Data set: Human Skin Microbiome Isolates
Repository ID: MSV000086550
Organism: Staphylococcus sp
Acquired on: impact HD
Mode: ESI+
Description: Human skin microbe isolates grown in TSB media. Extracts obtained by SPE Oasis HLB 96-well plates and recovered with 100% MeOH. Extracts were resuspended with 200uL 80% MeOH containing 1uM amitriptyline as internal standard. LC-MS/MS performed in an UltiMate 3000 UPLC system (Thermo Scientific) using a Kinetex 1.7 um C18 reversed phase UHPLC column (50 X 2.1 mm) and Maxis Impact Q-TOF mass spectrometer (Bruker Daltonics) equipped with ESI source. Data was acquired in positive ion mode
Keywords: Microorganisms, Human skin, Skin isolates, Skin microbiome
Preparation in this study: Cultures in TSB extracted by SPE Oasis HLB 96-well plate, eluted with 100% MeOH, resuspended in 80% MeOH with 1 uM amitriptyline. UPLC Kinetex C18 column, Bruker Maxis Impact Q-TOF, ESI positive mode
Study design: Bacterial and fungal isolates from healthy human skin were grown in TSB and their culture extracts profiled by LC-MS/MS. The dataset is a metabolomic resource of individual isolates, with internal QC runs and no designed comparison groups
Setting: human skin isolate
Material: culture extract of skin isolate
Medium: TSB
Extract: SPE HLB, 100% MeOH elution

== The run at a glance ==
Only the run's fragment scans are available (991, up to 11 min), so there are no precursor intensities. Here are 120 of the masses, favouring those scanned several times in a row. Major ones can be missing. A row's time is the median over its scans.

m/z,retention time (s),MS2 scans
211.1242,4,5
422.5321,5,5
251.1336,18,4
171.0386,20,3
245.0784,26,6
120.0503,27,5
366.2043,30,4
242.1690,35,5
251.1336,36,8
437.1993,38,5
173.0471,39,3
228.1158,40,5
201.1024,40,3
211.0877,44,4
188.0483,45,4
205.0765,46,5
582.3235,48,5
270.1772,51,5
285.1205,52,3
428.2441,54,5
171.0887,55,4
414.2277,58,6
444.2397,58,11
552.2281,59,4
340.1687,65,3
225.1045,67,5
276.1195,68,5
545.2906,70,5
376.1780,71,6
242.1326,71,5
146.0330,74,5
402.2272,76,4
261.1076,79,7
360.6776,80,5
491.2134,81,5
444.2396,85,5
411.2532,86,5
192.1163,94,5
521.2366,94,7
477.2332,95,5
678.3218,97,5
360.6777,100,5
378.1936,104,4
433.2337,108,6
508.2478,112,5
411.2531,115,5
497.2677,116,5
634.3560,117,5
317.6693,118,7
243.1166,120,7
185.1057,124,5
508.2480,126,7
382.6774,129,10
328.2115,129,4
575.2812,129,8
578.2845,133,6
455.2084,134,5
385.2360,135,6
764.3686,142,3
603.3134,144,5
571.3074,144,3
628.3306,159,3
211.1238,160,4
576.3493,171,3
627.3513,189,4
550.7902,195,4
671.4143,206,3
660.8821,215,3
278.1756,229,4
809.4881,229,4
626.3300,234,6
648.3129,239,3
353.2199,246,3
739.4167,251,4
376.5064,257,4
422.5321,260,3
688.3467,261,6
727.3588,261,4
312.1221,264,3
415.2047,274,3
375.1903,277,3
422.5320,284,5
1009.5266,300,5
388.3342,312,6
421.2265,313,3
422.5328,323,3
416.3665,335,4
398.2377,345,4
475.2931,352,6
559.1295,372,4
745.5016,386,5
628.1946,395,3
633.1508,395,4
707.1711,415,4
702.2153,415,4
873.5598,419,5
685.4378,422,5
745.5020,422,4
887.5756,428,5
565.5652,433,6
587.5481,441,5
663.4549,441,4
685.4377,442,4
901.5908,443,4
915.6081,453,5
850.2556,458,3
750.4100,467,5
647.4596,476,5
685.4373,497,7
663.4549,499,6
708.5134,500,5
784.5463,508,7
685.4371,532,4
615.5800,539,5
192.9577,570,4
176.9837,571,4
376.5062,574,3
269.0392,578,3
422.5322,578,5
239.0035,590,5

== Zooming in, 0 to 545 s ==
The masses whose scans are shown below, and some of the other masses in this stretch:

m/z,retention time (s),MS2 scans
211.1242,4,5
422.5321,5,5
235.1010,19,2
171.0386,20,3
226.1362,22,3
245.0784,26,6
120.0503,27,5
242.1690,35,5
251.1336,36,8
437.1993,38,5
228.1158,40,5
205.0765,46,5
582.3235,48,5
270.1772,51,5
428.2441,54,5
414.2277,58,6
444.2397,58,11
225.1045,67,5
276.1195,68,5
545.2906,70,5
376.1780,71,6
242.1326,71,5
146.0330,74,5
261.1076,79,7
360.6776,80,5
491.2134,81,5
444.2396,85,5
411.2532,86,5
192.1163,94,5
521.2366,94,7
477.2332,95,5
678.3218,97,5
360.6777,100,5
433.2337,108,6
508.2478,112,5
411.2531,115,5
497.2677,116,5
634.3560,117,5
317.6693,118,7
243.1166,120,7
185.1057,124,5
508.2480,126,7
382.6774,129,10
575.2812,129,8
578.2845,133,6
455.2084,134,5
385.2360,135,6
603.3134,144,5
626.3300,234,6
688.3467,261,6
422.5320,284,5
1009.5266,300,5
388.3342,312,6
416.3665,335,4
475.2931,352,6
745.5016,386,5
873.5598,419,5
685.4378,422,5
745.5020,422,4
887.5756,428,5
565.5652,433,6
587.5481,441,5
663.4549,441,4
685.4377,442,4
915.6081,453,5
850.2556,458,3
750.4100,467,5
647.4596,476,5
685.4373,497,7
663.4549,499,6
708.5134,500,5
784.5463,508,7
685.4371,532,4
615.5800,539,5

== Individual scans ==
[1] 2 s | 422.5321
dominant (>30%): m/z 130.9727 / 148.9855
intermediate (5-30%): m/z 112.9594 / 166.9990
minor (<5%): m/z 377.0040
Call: Reads as inorganic or metal-containing ion. Estimated probability 0.80.

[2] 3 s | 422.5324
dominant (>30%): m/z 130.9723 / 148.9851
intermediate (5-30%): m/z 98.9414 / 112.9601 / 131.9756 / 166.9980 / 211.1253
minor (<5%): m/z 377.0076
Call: Reads as inorganic or metal-containing ion. Estimated probability 0.80.

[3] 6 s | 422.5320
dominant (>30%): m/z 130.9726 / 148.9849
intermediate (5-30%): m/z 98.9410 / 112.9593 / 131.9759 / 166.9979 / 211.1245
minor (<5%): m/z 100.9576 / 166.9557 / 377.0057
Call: Reads as inorganic or metal-containing ion. Estimated probability 0.80.

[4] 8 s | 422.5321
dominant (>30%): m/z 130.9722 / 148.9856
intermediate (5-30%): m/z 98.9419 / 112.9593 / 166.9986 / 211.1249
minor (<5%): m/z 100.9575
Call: Reads as inorganic or metal-containing ion. Estimated probability 0.80.

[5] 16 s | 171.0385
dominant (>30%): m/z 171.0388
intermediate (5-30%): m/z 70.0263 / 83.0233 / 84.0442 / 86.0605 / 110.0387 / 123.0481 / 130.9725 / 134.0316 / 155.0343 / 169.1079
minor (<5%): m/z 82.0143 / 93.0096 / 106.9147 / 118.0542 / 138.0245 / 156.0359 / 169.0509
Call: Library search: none. No confident formula. Fragments with one fitting formula: 84.0442 C4H6NO+. Often a marker: 84.0442 (glutamate or glutamine fragment); isomers are possible.

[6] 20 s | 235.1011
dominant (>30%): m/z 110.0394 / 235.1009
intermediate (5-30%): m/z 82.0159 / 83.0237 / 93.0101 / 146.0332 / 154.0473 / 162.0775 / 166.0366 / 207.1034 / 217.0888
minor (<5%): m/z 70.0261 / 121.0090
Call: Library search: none. No confident formula.

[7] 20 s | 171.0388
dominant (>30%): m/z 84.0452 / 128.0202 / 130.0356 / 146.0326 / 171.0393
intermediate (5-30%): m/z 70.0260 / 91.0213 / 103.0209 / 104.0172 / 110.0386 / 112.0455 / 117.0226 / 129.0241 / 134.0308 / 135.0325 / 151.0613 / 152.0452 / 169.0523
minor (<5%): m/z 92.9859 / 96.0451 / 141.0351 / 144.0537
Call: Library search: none. No confident formula.

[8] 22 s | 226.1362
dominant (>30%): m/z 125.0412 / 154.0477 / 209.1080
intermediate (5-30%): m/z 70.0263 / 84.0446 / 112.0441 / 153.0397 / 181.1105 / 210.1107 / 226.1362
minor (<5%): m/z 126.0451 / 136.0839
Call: Likely formula C14H15N3 ([M+H]+, ion C14H16N3+). Some main peaks are unassigned, so the spectrum may be mixed.

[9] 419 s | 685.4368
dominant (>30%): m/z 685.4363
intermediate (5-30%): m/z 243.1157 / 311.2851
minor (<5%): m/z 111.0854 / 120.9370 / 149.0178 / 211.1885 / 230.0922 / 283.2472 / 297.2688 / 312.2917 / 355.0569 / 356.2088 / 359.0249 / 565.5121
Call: Ion formula C42H63NaO4P+; adduct and structure open. This ion alone may not settle the call.

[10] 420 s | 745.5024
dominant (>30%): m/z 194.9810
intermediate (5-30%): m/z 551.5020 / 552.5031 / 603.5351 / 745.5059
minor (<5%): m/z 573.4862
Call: Ion formula probably C40H74O10P+. The call may need more than this one scan. Some main peaks are unassigned, so the spectrum may be mixed.

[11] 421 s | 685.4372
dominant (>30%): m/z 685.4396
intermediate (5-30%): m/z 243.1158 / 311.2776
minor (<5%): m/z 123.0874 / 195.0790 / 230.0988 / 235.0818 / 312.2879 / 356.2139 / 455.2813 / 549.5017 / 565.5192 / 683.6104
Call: Ion formula C42H63NaO4P+; adduct and structure open. This ion alone may not settle the call.

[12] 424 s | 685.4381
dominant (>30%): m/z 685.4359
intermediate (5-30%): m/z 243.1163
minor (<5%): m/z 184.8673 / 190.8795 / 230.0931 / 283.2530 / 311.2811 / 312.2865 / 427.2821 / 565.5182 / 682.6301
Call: Ion formula probably C37H67O7P2+. A better scan would help confirm this.

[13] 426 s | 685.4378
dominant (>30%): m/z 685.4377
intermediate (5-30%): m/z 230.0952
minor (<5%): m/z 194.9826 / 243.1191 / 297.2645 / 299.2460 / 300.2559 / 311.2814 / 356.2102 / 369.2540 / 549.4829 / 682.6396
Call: Ion formula probably C37H67O7P2+. A better scan would help confirm this.

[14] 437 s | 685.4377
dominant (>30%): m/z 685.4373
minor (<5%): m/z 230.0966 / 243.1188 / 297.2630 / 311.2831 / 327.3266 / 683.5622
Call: Ion formula probably C37H67O7P2+. A better scan would help confirm this.

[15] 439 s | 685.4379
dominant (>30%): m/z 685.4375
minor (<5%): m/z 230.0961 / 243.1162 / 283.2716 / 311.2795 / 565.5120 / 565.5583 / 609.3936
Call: Ion formula probably C37H67O7P2+. A better scan would help confirm this.

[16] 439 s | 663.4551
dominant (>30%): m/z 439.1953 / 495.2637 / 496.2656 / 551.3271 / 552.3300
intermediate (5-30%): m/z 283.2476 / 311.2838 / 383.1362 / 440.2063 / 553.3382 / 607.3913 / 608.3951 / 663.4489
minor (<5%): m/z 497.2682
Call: [M+H]+ of C42H63O4P, probably Tris(2,4-di-tert-butylphenyl)phosphate, CC(C)(C)c1ccc(OP(=O)(Oc2ccc(C(C)(C)C)cc2C(C)(C)C)Oc2ccc(C(C)(C)C)cc2C(C)(C)C)c(C(C)(C)C)c1.

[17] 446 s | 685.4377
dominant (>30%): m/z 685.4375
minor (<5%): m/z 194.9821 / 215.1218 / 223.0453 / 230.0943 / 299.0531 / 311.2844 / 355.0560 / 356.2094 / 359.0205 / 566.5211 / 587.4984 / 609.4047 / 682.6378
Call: Elutes with scan 16, and the two masses fit one molecule, C42H63O4P, as [M+H]+ there and [M+Na]+ here. So this ion is probably C42H63NaO4P+.

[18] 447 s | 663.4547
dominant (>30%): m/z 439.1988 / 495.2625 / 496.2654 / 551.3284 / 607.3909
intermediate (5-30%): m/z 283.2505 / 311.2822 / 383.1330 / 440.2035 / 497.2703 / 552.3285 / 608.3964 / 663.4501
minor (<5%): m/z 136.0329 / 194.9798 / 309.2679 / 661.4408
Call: Ion formula C42H64O4P+; adduct and structure open. A better scan would help confirm this.

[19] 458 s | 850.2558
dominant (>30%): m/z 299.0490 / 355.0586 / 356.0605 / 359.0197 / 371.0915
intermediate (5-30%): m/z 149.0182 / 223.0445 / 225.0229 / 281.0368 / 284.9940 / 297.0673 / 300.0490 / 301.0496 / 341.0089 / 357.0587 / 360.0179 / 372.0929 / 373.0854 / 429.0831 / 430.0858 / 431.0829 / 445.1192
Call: Ion formula probably C42H44NO18+. This ion alone may not settle the call. Estimated probability 0.76.
Peak formulas, by exact mass:
- 445.1192: C15H25O15+
- 431.0829: C17H19O13+
- 429.0831: C21H17O10+
- 371.0915: C23H15O5+
- 223.0445: C7H11O8+

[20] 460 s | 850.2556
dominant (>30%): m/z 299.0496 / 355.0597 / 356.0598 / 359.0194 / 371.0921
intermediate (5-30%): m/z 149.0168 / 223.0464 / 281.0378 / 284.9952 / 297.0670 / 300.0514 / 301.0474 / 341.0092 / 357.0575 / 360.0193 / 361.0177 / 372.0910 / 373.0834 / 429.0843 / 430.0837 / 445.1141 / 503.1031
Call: Ion formula probably C42H44NO18+. This ion alone may not settle the call. Estimated probability 0.76.
Peak formulas, by exact mass:
- 503.1031: C20H23O15+
- 445.1141: C22H21O10+
- 429.0843: C24H15NO7+•
- 371.0921: C23H15O5+
- 360.0193: C12H10NO12+
- 356.0598: C11H16O13+•

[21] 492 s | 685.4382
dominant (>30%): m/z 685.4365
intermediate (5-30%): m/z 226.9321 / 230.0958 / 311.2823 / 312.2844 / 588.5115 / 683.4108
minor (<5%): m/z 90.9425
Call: Ion formula C42H63NaO4P+; adduct and structure open. This ion alone may not settle the call.

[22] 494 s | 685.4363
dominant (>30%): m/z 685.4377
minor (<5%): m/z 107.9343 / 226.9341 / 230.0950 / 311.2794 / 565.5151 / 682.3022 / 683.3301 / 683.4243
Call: Ion formula C42H63NaO4P+; adduct and structure open. This ion alone may not settle the call.

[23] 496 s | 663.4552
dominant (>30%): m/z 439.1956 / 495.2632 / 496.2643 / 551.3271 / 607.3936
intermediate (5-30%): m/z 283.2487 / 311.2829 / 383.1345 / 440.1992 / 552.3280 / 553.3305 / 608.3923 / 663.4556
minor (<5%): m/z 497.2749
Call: Ion formula C42H64O4P+; adduct and structure open. A better scan would help confirm this.

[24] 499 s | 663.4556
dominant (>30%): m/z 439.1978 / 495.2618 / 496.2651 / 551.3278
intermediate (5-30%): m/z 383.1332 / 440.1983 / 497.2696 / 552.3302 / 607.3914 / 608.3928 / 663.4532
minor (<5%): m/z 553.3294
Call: Ion formula C42H64O4P+; adduct and structure open. A better scan would help confirm this.

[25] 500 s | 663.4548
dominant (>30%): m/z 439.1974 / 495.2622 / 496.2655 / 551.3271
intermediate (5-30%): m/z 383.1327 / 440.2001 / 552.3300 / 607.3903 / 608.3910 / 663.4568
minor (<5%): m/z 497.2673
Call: Ion formula C42H64O4P+; adduct and structure open. A better scan would help confirm this.

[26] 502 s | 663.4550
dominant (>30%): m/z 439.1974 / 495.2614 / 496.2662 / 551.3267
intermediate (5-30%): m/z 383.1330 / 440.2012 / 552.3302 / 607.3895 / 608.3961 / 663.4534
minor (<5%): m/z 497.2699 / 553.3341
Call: Ion formula C42H64O4P+; adduct and structure open. A better scan would help confirm this.

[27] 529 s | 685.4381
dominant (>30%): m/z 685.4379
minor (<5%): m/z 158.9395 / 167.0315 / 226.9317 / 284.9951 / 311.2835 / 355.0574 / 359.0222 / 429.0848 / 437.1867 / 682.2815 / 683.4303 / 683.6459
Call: Ion formula probably C42H63NaO4P+. This ion alone may not settle the call.

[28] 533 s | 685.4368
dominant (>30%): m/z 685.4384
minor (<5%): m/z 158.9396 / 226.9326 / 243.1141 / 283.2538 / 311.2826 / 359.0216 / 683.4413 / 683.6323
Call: Ion formula C42H63NaO4P+; adduct and structure open. This ion alone may not settle the call.

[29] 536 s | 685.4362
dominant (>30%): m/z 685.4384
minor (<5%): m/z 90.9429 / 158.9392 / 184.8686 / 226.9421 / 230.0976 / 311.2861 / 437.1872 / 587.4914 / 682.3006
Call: Ion formula probably C42H63NaO4P+. This ion alone may not settle the call.

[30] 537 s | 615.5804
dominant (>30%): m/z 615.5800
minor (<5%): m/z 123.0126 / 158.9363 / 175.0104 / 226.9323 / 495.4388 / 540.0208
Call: Ion formula probably C38H76N2NaO2+. A better scan would help confirm this.

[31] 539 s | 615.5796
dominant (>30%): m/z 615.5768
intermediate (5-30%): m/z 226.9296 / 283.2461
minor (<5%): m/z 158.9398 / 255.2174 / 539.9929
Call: Ion formula probably C38H76N2NaO2+. A better scan would help confirm this.

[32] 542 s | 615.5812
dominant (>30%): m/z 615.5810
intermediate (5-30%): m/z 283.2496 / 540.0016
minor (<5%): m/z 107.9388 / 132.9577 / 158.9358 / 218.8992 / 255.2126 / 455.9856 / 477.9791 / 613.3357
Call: Reads as inorganic or metal-containing ion. A better scan would help confirm this. Estimated probability 0.78.

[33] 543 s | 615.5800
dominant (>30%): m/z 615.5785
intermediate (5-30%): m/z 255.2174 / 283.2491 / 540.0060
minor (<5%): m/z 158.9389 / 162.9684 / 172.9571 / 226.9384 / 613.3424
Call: Reads as inorganic or metal-containing ion. A better scan would help confirm this. Estimated probability 0.78.

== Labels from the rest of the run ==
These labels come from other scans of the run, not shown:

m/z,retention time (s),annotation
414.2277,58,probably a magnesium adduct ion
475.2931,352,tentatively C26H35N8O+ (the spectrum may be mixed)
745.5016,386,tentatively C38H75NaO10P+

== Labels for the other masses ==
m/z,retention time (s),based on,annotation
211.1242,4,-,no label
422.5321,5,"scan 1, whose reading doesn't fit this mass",no label
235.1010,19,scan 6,no label
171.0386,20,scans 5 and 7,no label
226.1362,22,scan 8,probably C14H15N3 [M+H]+ (the spectrum may be mixed)
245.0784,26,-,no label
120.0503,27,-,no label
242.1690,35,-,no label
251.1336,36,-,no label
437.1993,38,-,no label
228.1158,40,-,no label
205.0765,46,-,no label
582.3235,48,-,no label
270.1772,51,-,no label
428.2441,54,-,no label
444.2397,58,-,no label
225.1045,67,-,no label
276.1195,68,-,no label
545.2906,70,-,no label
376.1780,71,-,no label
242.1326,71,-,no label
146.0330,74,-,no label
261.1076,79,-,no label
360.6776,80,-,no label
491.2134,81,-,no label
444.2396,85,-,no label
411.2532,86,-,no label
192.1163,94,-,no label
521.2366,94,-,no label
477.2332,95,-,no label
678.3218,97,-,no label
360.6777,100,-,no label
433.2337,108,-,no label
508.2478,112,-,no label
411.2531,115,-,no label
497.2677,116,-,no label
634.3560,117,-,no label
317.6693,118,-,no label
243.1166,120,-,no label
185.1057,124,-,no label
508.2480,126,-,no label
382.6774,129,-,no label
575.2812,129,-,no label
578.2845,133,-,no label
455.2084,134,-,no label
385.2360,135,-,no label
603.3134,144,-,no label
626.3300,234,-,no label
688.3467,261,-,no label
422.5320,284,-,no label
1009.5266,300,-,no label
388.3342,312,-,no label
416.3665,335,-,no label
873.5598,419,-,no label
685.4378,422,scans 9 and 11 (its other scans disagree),probably C42H63NaO4P+
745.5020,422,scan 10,tentatively C40H74O10P+ (the spectrum may be mixed)
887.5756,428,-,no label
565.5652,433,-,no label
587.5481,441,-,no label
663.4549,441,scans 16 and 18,"likely Tris(2,4-di-tert-butylphenyl)phosphate, C42H63O4P [M+H]+, usually a lab contaminant"
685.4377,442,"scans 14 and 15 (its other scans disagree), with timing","tentatively C37H67O7P2+, though it may just be [M+Na]+ of the molecule that gives 663.4549 (likely Tris(2,4-di-tert-butylphenyl)phosphate), usually a lab contaminant"
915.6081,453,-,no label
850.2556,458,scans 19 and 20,tentatively C42H44NO18+
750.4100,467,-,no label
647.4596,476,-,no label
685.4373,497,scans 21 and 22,probably C42H63NaO4P+
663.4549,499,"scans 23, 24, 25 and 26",probably C42H64O4P+
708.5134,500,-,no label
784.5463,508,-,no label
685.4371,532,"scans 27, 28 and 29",tentatively C42H63NaO4P+
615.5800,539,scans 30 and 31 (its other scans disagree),tentatively C38H76N2NaO2+